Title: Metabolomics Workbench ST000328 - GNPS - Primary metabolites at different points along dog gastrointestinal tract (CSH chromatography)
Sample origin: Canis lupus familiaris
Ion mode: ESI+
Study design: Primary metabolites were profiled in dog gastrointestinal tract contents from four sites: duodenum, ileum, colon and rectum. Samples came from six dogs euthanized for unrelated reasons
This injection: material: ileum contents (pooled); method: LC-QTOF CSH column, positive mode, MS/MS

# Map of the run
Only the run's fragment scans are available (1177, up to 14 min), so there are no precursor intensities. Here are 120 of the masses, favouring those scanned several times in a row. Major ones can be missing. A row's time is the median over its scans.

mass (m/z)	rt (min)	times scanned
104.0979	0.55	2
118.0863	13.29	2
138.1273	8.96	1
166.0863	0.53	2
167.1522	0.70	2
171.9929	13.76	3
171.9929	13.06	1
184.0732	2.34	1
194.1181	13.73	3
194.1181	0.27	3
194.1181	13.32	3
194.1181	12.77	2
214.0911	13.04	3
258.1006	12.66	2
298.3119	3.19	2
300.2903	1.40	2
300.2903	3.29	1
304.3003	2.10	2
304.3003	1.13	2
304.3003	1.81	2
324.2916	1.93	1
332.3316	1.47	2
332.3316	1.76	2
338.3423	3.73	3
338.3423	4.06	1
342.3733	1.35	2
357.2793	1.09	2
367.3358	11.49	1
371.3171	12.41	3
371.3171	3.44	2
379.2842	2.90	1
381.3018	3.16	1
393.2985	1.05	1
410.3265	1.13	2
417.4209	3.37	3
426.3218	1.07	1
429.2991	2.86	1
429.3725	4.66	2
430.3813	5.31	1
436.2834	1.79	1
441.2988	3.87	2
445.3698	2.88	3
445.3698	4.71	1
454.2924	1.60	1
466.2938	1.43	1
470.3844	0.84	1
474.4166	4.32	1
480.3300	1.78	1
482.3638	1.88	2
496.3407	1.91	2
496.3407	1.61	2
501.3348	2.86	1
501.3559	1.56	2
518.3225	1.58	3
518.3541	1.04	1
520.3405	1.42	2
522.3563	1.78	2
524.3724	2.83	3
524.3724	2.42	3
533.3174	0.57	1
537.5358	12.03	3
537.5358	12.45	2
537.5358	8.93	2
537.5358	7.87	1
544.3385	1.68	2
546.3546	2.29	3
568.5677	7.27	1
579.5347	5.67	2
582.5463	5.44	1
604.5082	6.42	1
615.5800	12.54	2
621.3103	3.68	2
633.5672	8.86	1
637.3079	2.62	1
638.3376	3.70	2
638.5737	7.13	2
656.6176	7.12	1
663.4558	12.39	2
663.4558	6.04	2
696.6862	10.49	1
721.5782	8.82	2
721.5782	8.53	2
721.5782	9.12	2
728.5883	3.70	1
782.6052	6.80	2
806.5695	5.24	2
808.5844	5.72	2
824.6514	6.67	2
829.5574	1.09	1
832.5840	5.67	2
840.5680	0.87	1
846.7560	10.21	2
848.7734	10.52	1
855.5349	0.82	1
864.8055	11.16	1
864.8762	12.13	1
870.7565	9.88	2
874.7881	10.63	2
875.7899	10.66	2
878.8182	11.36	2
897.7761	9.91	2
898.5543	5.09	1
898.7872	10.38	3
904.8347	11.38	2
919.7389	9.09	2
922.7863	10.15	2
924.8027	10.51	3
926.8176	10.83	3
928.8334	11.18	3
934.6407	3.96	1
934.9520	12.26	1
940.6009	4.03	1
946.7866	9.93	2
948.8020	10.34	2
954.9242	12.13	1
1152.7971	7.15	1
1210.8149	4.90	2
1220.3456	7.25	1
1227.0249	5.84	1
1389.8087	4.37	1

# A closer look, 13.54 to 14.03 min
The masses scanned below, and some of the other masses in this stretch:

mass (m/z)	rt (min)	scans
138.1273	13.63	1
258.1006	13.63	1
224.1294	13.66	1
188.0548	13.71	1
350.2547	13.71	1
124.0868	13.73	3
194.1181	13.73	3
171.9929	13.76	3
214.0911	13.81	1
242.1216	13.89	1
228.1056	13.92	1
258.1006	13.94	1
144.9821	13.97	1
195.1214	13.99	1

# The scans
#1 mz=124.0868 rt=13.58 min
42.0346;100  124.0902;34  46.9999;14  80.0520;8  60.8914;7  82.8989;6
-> Ion C6H10N3+, likely [M+H]+ of C6H9N3; structure open. A better scan would help confirm this. (p = 0.87).
Assigned peaks: 42.0346 = C2H4N+ (loss of C4H6N2)
Possible structures for C6H9N3 [M+H]+ (probability): 2,4,6-trimethyl-1,3,5-triazine, Cc1nc(C)nc(C)n1 (0.13); Cyanomethine, Cc1cc(N)nc(C)n1 (0.07); 2,5-dimethylpyrimidin-4-amine, Cc1ncc(C)c(N)n1 (0.03); something else (0.77)

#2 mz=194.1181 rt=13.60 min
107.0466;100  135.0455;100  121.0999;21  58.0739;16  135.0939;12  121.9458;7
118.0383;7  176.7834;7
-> Ion formula probably C11H16NO2+. Some main peaks are unassigned, so the spectrum may be mixed.

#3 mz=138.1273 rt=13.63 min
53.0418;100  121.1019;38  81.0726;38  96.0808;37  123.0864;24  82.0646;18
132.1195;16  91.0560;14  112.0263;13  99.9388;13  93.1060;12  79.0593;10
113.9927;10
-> Neutral losses: C3H6 to 96.0808, CH3NO to 93.1060, C4H8 to 82.0646. By mass alone: 96.0808 C6H10N+, 82.0646 C5H8N+.

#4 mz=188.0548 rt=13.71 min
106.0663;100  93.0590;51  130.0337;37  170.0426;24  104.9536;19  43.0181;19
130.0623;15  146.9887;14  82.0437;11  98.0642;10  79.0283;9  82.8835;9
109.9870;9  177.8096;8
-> Neutral losses: H2O to 170.0426. By mass alone: 79.0283 C4H3N2+, 43.0181 C2H3O+.

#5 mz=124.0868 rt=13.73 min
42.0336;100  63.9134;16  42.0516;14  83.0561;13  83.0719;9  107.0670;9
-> [M+H]+ of C6H9N3; best candidate, uncertain: 3,3'-Iminobispropanenitrile, N#CCCNCCC#N. (p = 0.56). Likely class: Organonitrogen compounds.
Assigned peaks: 42.0336 = C2H4N+ (loss of C4H6N2)
Possible structures for C6H9N3 [M+H]+ (probability): 3,3'-Iminobispropanenitrile, N#CCCNCCC#N (0.56); something else (0.44)

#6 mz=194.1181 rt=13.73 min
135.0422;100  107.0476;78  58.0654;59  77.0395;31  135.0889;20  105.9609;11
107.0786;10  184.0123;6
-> Composition C11H16NO2+; not identified further. A better scan would help confirm this. Some main peaks are unassigned, so the spectrum may be mixed.

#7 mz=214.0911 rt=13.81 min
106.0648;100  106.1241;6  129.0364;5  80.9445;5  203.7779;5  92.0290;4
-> Formula candidates: C10H16NO2S+, score 0.30. By mass alone: 106.0648 C7H8N+.

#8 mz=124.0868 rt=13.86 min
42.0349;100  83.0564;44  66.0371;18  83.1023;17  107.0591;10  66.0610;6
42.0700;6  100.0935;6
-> Composition C6H10N3+; not identified further. A better scan would help confirm this.

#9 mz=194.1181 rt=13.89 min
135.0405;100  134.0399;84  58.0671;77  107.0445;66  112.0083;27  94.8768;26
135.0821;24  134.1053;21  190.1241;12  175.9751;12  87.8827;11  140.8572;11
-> Composition C11H16NO2+; not identified further. Some main peaks are unassigned, so the spectrum may be mixed.

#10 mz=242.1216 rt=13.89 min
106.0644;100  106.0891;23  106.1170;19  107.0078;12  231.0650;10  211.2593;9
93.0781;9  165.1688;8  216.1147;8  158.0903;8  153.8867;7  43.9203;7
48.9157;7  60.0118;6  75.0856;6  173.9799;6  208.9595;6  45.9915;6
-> Ion C12H20NO2S+, likely [M+H]+ of C12H19NO2S; structure open. (p = 0.70). Likely class: Benzene and substituted derivatives.
Assigned peaks: 106.0644 = C7H8N+ (loss of C5H12O2S)

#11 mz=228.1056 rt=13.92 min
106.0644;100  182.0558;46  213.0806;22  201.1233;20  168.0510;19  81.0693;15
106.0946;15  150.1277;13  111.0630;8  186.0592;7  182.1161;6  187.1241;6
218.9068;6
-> By mass alone: 150.1277 C10H16N+, 106.0644 C7H8N+, 81.0693 C6H9+.

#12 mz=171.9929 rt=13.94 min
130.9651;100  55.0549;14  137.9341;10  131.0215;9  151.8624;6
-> Reads as inorganic or metal-containing ion. (p = 0.65)

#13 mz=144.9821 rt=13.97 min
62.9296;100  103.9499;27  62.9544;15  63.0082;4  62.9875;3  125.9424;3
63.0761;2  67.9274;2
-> Reads as inorganic or metal-containing ion. A better scan would help confirm this. (p = 0.78)

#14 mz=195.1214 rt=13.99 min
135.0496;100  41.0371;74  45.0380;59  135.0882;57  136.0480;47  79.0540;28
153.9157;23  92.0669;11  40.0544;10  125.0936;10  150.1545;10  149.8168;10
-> Neutral losses: C3H9N to 136.0480. By mass alone: 79.0540 C6H7+.

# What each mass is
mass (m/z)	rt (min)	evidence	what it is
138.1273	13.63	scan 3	unassigned
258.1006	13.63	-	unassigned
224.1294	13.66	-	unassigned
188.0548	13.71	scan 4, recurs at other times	unassigned (perhaps background, or a peak's tail)
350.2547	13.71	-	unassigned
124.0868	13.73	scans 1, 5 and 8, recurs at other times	tentatively 3,3'-Iminobispropanenitrile, C6H9N3 [M+H]+ (perhaps background, or a peak's tail)
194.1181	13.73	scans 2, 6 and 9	tentatively C11H16NO2+ (the spectrum may be mixed)
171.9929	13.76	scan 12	probably an inorganic or metal-containing ion
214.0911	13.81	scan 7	unassigned
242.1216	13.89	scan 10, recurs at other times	probably C12H19NO2S [M+H]+ (perhaps background, or a peak's tail)
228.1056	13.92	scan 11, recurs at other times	unassigned (perhaps background, or a peak's tail)
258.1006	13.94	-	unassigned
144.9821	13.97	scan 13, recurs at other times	probably an inorganic or metal-containing ion (perhaps background, or a peak's tail)
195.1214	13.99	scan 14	unassigned